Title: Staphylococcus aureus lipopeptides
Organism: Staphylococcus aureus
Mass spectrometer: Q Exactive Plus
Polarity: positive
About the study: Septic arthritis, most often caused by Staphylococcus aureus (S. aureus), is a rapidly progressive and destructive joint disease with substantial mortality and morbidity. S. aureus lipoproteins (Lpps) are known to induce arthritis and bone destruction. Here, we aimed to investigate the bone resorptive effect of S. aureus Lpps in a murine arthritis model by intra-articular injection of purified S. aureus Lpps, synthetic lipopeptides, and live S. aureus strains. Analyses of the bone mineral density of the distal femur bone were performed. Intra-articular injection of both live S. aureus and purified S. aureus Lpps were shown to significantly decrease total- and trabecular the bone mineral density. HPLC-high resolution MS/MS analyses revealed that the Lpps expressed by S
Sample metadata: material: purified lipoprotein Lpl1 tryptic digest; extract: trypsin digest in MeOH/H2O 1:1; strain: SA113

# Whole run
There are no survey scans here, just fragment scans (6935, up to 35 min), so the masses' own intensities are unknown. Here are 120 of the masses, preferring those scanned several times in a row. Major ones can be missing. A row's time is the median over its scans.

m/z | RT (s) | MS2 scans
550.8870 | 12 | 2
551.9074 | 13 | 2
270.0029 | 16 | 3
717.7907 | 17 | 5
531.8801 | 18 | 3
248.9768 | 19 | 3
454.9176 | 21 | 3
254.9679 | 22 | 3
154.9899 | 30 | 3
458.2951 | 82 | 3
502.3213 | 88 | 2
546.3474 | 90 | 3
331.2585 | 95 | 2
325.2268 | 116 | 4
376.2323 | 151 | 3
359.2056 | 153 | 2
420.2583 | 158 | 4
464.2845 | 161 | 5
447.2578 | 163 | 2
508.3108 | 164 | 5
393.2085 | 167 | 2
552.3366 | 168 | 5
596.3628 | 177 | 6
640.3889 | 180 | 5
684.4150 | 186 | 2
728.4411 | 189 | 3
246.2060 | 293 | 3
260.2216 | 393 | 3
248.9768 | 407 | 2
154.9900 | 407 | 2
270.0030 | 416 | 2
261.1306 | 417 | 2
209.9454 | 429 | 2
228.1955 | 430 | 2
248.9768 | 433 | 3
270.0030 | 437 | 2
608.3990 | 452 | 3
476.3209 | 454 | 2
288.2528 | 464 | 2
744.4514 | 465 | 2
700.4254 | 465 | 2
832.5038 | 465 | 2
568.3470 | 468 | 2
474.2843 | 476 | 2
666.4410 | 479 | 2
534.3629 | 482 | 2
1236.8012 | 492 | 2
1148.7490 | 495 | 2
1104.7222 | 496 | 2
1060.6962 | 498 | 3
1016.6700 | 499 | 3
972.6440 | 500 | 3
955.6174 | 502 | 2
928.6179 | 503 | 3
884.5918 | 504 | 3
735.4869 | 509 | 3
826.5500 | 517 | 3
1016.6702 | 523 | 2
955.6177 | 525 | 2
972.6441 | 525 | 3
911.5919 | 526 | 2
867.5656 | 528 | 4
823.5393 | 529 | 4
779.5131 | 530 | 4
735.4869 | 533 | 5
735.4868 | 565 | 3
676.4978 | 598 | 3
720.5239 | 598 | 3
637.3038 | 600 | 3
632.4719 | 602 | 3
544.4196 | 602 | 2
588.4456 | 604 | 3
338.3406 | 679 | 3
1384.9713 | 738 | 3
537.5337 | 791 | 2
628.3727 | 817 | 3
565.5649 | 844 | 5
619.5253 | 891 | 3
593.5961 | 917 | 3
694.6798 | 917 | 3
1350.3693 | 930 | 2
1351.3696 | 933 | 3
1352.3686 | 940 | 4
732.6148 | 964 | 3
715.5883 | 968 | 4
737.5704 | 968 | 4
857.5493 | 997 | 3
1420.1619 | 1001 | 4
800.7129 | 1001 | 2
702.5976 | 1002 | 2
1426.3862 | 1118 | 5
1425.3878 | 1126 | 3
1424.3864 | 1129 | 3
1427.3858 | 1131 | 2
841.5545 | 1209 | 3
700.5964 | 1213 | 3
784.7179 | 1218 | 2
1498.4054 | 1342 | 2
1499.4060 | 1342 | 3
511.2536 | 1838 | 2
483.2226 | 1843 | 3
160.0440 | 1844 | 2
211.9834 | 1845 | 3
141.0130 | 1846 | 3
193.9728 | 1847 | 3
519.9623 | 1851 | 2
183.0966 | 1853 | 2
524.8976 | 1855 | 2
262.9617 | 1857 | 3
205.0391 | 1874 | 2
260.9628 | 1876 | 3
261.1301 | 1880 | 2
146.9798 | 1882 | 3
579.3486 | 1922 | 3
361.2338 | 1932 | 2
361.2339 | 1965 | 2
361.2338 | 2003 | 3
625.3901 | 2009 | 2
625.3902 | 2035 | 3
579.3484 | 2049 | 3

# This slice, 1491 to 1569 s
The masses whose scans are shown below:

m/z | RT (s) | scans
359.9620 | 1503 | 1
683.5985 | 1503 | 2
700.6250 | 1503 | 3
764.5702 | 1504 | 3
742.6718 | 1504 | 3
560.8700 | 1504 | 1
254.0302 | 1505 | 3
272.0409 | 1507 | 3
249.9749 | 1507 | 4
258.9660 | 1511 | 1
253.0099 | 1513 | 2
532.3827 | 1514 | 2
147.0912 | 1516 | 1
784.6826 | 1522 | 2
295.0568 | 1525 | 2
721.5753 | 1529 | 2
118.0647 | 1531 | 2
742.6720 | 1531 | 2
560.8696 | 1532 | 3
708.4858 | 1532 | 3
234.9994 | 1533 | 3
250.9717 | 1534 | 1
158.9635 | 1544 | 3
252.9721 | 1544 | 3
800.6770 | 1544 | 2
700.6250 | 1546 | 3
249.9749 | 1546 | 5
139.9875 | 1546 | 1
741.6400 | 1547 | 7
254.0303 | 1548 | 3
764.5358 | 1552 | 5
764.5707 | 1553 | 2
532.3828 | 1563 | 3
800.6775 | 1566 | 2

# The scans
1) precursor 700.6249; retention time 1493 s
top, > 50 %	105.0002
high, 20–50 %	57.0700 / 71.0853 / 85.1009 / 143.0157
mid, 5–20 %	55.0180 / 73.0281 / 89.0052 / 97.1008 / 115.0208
Ion formula probably C42H86NO4S+. (p = 0.52).
Candidates for C42H82O4S [M+NH4]+, with the chance of each: octadecyl 3-(3-octadecoxy-3-oxopropyl)sulfanylpropanoate, CCCCCCCCCCCCCCCCCCOC(=O)CCSCCC(=O)OCCCCCCCCCCCCCCCCCC, p=0.22 | CC(C)CCCCCCCCCCCCCCCOC(=O)CCSCCC(=O)OCCCCCCCCCCCCCCCC(C)C, p=0.07 | CCCCCCCCC(CCCCCCCC)COC(=O)CCSCCC(=O)OCC(CCCCCCCC)CCCCCCCC, p=0.05 | CCCCCCCCCCC(CCCCCCCC)COC(=O)CCSCCC(=O)OCC(CCCCCC)CCCCCCCC, p=0.03 | none of these, p=0.63

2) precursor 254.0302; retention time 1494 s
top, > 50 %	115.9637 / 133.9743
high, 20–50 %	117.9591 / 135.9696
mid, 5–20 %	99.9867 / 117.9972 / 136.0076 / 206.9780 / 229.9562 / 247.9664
Likely inorganic or metal-containing ion. (p = 0.80)

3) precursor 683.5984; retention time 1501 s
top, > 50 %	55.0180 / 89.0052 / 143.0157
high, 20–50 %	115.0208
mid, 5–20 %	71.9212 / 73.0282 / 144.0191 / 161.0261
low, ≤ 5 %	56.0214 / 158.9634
By mass alone: 73.0282 C3H5O2+, 55.0180 C3H3O+. Ranked ion formulas (unconfirmed): C42H83O4S+ 0.12.

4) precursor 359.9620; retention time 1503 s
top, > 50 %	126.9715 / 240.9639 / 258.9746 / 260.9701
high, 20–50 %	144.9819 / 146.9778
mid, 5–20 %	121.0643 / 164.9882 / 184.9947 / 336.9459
Likely inorganic or metal-containing ion. (p = 0.80)

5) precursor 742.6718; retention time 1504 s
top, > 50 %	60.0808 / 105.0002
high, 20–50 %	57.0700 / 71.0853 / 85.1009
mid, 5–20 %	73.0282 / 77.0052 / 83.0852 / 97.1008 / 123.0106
By mass alone: 85.1009 C6H13+, 73.0282 C3H5O2+, 71.0853 C5H11+, 60.0808 C3H10N+, 57.0700 C4H9+.

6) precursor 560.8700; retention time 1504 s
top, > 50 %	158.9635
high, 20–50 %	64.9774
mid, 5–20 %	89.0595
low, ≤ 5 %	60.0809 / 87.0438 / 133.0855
Likely inorganic or metal-containing ion. (p = 0.80)

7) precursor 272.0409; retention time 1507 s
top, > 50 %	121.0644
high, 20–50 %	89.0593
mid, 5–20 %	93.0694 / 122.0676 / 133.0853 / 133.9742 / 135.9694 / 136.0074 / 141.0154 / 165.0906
By mass alone: 133.0853 C6H13O3+, 121.0644 C8H9O+, 93.0694 C7H9+, 89.0593 C4H9O2+.

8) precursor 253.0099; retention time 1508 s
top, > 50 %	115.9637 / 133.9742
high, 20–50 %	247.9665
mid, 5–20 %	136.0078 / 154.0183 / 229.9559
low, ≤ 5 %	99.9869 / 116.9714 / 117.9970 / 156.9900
Likely inorganic or metal-containing ion. (p = 0.80)

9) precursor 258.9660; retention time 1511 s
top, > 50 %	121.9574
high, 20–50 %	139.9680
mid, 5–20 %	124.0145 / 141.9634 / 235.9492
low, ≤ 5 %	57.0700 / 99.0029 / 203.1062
Likely inorganic or metal-containing ion. (p = 0.80)

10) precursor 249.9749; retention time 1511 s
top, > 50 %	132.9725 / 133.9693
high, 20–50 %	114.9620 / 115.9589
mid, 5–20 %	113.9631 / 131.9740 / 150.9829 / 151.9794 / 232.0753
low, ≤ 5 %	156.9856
Likely inorganic or metal-containing ion. (p = 0.80)

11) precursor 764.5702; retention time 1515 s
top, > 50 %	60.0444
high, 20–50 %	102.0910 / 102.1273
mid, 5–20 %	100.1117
By mass alone: 102.1273 C6H16N+, 102.0910 C5H12NO+, 100.1117 C6H14N+, 60.0444 C2H6NO+.

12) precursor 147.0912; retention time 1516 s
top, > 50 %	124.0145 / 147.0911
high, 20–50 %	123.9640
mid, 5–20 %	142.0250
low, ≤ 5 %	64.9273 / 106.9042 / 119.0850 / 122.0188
Ion formula probably C9H11N2+. The call may need more than this one scan. Some main peaks are unassigned, so the spectrum may be mixed.

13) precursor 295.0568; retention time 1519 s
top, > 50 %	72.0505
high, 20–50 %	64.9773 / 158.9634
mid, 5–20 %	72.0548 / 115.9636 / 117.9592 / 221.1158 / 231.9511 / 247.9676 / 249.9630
No annotation.

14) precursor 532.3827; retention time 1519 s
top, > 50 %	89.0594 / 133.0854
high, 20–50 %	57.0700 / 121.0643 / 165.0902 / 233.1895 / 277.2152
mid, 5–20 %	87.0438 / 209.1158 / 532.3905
Likely CC(C)(C)CC(C)(C)c1ccc(OCCOCCOCCOCCOCCOCCOCCO)cc1 (C28H50O8, [M+NH4]+). (p = 0.78). Likely class: Benzene and substituted derivatives.
Candidates for C28H50O8 [M+NH4]+, with the chance of each: CC(C)(C)CC(C)(C)c1ccc(OCCOCCOCCOCCOCCOCCOCCO)cc1, p=0.78 | none of these, p=0.22

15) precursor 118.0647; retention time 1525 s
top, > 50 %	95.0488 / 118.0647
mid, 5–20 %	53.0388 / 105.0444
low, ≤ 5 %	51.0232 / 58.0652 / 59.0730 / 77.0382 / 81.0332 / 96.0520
Ion formula probably C8H8N+.

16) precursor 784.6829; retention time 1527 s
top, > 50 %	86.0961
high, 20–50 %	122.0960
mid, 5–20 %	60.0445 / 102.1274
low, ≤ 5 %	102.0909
By mass alone: 122.0960 C8H12N+, 102.1274 C6H16N+, 86.0961 C5H12N+, 60.0445 C2H6NO+.

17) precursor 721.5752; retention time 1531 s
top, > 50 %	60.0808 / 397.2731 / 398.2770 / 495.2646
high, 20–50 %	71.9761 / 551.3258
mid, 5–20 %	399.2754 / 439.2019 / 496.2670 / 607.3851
Ion formula probably C42H82NaO5S+. This ion alone may not settle the call. Some main peaks are unassigned, so the spectrum may be mixed.

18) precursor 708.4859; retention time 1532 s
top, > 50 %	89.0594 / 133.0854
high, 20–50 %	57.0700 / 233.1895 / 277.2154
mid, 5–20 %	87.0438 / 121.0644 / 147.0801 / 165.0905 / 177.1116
Likely Octoxynol-11, CC(C)(C)CC(C)(C)c1ccc(OCCOCCOCCOCCOCCOCCOCCOCCOCCOCCOCCO)cc1 (C36H66O12, [M+NH4]+). (p = 0.75).
Candidates for C36H66O12 [M+NH4]+, with the chance of each: Octoxynol-11, CC(C)(C)CC(C)(C)c1ccc(OCCOCCOCCOCCOCCOCCOCCOCCOCCOCCOCCO)cc1, p=0.75 | CCCCCCCCc1ccc(OCCOCCOCCOCCOCCOCCOCCOCCOCCOCCOCCO)cc1, p=0.03 | none of these, p=0.22

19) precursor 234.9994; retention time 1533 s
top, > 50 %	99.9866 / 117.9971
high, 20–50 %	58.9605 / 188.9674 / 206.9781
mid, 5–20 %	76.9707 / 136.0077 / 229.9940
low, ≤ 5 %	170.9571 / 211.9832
Likely inorganic or metal-containing ion. (p = 0.80)

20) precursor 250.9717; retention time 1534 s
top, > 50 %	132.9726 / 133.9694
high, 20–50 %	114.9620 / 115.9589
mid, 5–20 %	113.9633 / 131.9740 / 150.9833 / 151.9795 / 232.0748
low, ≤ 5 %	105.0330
Likely inorganic or metal-containing ion. (p = 0.80)

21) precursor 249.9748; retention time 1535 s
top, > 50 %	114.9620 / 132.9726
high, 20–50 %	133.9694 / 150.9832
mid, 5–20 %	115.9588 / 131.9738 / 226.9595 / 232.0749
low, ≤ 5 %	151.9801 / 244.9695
Likely inorganic or metal-containing ion. (p = 0.80)

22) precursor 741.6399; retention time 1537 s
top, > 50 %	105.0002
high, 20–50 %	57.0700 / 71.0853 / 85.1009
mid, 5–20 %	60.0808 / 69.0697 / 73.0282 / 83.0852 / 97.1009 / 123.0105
By mass alone: 85.1009 C6H13+, 73.0282 C3H5O2+, 71.0853 C5H11+, 60.0808 C3H10N+, 57.0700 C4H9+.

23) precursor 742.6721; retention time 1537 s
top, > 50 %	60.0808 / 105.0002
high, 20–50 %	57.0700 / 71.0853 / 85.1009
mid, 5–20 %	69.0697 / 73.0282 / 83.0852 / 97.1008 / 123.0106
By mass alone: 85.1009 C6H13+, 73.0282 C3H5O2+, 71.0853 C5H11+, 60.0808 C3H10N+, 57.0700 C4H9+. Ranked ion formulas (unconfirmed): C45H92NO4S+ 0.19.

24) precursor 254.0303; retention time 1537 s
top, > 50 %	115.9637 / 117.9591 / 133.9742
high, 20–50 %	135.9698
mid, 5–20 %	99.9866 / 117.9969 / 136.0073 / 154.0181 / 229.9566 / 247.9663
Likely inorganic or metal-containing ion. (p = 0.80)

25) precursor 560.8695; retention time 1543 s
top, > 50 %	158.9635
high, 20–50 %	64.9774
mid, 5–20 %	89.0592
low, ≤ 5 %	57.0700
Likely inorganic or metal-containing ion. (p = 0.80)

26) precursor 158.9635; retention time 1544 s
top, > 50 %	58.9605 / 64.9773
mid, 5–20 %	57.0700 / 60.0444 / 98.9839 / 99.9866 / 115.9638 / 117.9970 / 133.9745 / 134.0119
Unknown.

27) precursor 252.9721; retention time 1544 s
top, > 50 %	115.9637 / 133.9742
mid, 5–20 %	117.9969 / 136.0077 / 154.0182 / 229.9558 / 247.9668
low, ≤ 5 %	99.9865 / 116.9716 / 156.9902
Likely inorganic or metal-containing ion. (p = 0.80)

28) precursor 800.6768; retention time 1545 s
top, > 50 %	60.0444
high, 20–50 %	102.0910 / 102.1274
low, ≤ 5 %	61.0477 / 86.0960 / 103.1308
By mass alone: 102.1274 C6H16N+, 102.0910 C5H12NO+, 60.0444 C2H6NO+.

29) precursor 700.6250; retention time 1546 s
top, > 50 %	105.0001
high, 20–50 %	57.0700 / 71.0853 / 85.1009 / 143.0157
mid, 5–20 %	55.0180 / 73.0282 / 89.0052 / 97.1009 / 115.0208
Ion formula probably C42H86NO4S+. (p = 0.52).
Candidates for C42H82O4S [M+NH4]+, with the chance of each: octadecyl 3-(3-octadecoxy-3-oxopropyl)sulfanylpropanoate, CCCCCCCCCCCCCCCCCCOC(=O)CCSCCC(=O)OCCCCCCCCCCCCCCCCCC, p=0.22 | CC(C)CCCCCCCCCCCCCCCOC(=O)CCSCCC(=O)OCCCCCCCCCCCCCCCC(C)C, p=0.07 | CCCCCCCCC(CCCCCCCC)COC(=O)CCSCCC(=O)OCC(CCCCCCCC)CCCCCCCC, p=0.05 | CCCCCCCCCCC(CCCCCCCC)COC(=O)CCSCCC(=O)OCC(CCCCCC)CCCCCCCC, p=0.03 | none of these, p=0.63

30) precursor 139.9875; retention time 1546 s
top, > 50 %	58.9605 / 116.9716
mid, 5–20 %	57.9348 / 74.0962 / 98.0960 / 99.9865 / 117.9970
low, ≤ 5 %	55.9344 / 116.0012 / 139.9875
Unknown.

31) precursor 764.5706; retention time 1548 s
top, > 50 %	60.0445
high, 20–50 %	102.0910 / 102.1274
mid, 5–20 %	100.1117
By mass alone: 102.1274 C6H16N+, 102.0910 C5H12NO+, 100.1117 C6H14N+, 60.0445 C2H6NO+.

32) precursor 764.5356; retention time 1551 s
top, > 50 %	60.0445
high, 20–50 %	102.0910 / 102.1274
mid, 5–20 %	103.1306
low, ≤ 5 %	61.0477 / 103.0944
By mass alone: 102.1274 C6H16N+, 102.0910 C5H12NO+, 60.0445 C2H6NO+.

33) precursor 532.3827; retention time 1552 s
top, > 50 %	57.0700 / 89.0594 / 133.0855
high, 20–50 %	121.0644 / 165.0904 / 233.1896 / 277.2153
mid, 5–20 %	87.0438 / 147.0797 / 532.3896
Likely CC(C)(C)CC(C)(C)c1ccc(OCCOCCOCCOCCOCCOCCOCCO)cc1 (C28H50O8, [M+NH4]+). (p = 0.78).
Candidates for C28H50O8 [M+NH4]+, with the chance of each: CC(C)(C)CC(C)(C)c1ccc(OCCOCCOCCOCCOCCOCCOCCO)cc1, p=0.78 | none of these, p=0.22

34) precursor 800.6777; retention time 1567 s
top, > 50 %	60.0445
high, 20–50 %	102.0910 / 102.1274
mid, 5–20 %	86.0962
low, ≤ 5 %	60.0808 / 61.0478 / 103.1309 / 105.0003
By mass alone: 102.1274 C6H16N+, 102.0910 C5H12NO+, 86.0962 C5H12N+, 60.0445 C2H6NO+.

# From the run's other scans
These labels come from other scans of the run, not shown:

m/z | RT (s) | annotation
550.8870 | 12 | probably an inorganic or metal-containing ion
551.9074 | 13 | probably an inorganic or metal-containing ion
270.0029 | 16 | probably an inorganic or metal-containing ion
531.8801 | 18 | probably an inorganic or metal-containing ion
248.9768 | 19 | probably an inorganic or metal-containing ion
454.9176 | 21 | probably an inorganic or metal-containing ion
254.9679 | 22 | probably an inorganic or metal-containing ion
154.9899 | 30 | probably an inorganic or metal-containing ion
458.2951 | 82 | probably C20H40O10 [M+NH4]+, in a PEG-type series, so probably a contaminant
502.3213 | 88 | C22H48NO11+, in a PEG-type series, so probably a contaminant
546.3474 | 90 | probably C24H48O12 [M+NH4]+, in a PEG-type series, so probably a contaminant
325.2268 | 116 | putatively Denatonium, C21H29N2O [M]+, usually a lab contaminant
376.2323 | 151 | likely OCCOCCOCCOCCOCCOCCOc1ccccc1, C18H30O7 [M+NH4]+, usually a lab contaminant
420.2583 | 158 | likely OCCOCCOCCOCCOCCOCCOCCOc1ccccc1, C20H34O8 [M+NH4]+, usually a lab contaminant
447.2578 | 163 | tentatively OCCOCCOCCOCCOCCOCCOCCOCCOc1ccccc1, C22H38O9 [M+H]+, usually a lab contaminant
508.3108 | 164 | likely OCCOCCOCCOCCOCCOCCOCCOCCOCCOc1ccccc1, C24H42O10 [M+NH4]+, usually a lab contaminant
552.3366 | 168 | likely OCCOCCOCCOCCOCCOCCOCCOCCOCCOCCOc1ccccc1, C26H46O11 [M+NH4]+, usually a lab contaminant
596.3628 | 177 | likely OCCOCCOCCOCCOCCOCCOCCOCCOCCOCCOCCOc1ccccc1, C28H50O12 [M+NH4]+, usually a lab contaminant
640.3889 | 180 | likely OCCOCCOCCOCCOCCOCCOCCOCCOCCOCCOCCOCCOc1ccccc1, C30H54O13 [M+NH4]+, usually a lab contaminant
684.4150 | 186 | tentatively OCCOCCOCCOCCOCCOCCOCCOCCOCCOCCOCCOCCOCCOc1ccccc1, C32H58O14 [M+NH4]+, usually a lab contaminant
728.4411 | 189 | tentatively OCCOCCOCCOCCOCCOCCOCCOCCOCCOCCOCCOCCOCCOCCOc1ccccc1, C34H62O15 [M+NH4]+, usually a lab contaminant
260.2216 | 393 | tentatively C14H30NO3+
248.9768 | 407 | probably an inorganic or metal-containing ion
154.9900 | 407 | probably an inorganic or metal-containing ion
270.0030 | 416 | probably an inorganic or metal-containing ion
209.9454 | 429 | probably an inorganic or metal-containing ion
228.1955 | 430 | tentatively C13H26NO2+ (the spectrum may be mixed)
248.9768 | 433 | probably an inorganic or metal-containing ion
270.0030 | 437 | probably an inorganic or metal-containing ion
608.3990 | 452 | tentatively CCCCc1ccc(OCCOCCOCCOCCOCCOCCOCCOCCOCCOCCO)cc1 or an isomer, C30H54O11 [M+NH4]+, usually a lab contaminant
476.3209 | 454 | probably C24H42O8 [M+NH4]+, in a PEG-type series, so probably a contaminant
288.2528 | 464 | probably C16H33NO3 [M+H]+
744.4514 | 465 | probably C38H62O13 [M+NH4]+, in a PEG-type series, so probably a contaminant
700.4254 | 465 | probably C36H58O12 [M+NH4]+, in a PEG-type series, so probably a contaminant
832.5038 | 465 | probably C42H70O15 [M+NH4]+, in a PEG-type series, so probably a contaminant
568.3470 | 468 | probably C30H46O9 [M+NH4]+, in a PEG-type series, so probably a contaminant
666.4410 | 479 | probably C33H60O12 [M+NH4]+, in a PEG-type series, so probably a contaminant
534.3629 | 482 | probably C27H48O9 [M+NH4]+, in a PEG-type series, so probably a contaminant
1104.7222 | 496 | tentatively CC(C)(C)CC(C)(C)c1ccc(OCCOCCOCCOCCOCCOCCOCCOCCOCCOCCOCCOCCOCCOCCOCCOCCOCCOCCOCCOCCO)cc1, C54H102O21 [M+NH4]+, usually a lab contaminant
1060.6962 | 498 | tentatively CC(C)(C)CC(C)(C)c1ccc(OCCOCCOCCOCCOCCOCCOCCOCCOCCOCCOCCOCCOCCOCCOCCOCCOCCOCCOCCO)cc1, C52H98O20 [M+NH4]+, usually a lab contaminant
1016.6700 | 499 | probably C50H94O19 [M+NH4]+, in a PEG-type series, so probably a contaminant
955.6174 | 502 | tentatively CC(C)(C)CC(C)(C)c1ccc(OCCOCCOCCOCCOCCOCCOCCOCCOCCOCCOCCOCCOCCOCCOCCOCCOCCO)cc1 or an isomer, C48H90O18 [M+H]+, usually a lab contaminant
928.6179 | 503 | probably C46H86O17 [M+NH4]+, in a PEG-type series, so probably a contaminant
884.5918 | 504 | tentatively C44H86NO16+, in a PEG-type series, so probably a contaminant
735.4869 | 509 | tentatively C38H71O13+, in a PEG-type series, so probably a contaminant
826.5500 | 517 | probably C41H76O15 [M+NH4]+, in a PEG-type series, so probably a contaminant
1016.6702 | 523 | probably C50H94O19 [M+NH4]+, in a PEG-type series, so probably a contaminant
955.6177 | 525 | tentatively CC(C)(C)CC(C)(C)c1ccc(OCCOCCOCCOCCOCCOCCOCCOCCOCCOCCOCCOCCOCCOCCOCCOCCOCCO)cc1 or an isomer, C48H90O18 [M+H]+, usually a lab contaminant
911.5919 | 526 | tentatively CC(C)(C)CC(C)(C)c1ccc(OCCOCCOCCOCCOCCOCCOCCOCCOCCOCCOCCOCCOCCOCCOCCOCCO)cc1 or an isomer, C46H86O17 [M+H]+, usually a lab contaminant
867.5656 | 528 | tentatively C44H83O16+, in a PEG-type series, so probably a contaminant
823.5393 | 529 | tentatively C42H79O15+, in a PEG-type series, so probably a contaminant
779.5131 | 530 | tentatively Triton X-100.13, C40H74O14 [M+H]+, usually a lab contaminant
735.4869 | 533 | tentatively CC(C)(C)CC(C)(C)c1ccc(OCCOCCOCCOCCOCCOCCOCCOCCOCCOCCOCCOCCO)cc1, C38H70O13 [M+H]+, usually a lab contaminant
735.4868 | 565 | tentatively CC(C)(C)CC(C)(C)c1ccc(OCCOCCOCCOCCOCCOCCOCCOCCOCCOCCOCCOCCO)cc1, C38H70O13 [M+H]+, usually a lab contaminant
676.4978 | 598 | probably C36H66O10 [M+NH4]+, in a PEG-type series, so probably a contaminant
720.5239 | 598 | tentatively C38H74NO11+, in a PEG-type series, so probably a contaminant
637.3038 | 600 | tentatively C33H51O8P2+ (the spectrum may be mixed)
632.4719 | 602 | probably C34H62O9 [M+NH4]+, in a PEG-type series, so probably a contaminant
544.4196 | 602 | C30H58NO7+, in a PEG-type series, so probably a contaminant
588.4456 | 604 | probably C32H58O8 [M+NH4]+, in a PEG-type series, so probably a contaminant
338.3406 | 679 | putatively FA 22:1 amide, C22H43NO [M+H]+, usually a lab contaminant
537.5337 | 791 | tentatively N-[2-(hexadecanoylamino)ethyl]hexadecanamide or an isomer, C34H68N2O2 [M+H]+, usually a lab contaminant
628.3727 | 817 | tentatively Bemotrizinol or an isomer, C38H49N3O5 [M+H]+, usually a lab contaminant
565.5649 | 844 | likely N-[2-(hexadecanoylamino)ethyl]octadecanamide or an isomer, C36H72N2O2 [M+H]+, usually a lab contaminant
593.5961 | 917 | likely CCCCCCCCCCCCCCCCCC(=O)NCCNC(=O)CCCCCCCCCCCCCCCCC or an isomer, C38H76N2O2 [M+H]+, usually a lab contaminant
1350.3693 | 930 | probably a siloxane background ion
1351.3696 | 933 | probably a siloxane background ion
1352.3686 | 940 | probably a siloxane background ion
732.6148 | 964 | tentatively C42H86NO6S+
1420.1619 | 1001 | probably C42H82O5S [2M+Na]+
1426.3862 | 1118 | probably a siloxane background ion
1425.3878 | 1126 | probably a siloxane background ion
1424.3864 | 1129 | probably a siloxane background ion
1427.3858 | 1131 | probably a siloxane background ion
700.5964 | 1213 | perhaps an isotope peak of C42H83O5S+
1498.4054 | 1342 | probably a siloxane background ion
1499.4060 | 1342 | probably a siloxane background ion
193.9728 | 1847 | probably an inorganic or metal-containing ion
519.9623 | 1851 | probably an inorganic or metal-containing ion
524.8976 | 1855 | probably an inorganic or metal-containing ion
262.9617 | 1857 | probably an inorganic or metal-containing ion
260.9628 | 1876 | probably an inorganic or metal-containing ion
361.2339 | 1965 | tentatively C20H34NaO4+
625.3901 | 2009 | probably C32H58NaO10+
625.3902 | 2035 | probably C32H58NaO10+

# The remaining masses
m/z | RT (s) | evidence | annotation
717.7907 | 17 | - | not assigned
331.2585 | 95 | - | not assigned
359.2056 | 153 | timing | probably [M+H]+ of the molecule that gives 376.2323 (likely OCCOCCOCCOCCOCCOCCOc1ccccc1), usually a lab contaminant
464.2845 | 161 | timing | probably [M+NH4]+ of the molecule that gives 447.2578 (tentatively OCCOCCOCCOCCOCCOCCOCCOCCOc1ccccc1), usually a lab contaminant
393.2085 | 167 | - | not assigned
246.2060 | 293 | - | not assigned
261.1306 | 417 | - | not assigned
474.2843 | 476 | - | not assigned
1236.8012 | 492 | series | likely an ethoxylated polymer, in a series 44.026 Da apart in neutral mass
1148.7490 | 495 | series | likely an ethoxylated polymer, in a series 44.026 Da apart in neutral mass
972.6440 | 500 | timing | probably [M+NH4]+ of the molecule that gives 955.6174 (C48H90O18), usually a lab contaminant
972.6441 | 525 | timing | probably [M+NH4]+ of the molecule that gives 955.6177 (C48H90O18), usually a lab contaminant
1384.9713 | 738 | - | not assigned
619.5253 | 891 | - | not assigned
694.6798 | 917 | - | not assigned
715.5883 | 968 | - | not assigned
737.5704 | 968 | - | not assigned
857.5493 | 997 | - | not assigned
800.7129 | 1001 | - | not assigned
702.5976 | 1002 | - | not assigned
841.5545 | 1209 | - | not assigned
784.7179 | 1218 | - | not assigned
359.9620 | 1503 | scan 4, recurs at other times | probably an inorganic or metal-containing ion (perhaps background, or a peak's tail)
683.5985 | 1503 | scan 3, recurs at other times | not assigned (perhaps background, or a peak's tail)
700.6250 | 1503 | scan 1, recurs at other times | tentatively C42H86NO4S+ (perhaps background, or a peak's tail)
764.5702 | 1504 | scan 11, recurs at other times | not assigned (perhaps background, or a peak's tail)
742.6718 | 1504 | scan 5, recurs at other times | not assigned (perhaps background, or a peak's tail)
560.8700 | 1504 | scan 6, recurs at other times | probably an inorganic or metal-containing ion (perhaps background, or a peak's tail)
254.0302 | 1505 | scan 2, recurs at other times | probably an inorganic or metal-containing ion (perhaps background, or a peak's tail)
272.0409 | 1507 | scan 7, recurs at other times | not assigned (perhaps background, or a peak's tail)
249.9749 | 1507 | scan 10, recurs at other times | probably an inorganic or metal-containing ion (perhaps background, or a peak's tail)
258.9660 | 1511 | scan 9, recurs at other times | probably an inorganic or metal-containing ion (perhaps background, or a peak's tail)
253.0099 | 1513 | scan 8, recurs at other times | probably an inorganic or metal-containing ion (perhaps background, or a peak's tail)
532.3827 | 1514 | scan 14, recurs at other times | likely CC(C)(C)CC(C)(C)c1ccc(OCCOCCOCCOCCOCCOCCOCCO)cc1, C28H50O8 [M+NH4]+, usually a lab contaminant (perhaps background, or a peak's tail)
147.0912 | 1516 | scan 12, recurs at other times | tentatively C9H11N2+ (the spectrum may be mixed) (perhaps background, or a peak's tail)
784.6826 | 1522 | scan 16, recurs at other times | not assigned (perhaps background, or a peak's tail)
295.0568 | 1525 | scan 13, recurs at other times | not assigned (perhaps background, or a peak's tail)
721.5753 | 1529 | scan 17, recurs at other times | tentatively C42H82NaO5S+ (the spectrum may be mixed) (perhaps background, or a peak's tail)
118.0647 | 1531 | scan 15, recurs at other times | tentatively C8H8N+ (perhaps background, or a peak's tail)
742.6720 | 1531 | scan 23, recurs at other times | not assigned (perhaps background, or a peak's tail)
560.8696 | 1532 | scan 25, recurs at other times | probably an inorganic or metal-containing ion (perhaps background, or a peak's tail)
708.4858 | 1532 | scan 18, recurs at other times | likely Octoxynol-11, C36H66O12 [M+NH4]+, usually a lab contaminant (perhaps background, or a peak's tail)
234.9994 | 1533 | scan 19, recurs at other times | probably an inorganic or metal-containing ion (perhaps background, or a peak's tail)
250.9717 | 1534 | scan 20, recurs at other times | probably an inorganic or metal-containing ion (perhaps background, or a peak's tail)
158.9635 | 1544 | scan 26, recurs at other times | not assigned (perhaps background, or a peak's tail)
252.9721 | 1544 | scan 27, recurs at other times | probably an inorganic or metal-containing ion (perhaps background, or a peak's tail)
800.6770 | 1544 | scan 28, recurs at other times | not assigned (perhaps background, or a peak's tail)
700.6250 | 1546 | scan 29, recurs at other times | tentatively C42H86NO4S+ (perhaps background, or a peak's tail)
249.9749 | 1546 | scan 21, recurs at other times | probably an inorganic or metal-containing ion (perhaps background, or a peak's tail)
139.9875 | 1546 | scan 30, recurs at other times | not assigned (perhaps background, or a peak's tail)
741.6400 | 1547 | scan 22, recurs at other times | not assigned (perhaps background, or a peak's tail)
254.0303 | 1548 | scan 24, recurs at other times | probably an inorganic or metal-containing ion (perhaps background, or a peak's tail)
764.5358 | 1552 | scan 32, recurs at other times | not assigned (perhaps background, or a peak's tail)
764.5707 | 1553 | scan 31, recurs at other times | not assigned (perhaps background, or a peak's tail)
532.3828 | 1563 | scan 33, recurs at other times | likely CC(C)(C)CC(C)(C)c1ccc(OCCOCCOCCOCCOCCOCCOCCO)cc1, C28H50O8 [M+NH4]+, usually a lab contaminant (perhaps background, or a peak's tail)
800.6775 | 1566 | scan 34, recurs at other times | not assigned (perhaps background, or a peak's tail)
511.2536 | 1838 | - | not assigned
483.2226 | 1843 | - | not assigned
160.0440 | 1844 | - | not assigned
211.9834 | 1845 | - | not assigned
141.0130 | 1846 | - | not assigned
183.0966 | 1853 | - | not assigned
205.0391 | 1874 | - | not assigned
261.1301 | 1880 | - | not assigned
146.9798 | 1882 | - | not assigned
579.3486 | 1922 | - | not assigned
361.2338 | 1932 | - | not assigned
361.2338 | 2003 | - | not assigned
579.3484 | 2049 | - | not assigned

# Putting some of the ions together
- At 151 s, 2 masses probably come from one molecule, likely OCCOCCOCCOCCOCCOCCOc1ccccc1 (C18H30O7), usually a lab contaminant: 376.2323 [M+NH4]+ and 359.2056 [M+H]+.
- At 163 s, 2 masses probably come from one molecule, tentatively OCCOCCOCCOCCOCCOCCOCCOCCOc1ccccc1 (C22H38O9), usually a lab contaminant: 447.2578 [M+H]+ and 464.2845 [M+NH4]+.
- At 502 s, 2 masses probably come from one molecule, tentatively CC(C)(C)CC(C)(C)c1ccc(OCCOCCOCCOCCOCCOCCOCCOCCOCCOCCOCCOCCOCCOCCOCCOCCOCCO)cc1 or an isomer (C48H90O18), usually a lab contaminant: 955.6174 [M+H]+ and 972.6440 [M+NH4]+.
- At 525 s, 2 masses probably come from one molecule, tentatively CC(C)(C)CC(C)(C)c1ccc(OCCOCCOCCOCCOCCOCCOCCOCCOCCOCCOCCOCCOCCOCCOCCOCCOCCO)cc1 or an isomer (C48H90O18), usually a lab contaminant: 955.6177 [M+H]+ and 972.6441 [M+NH4]+.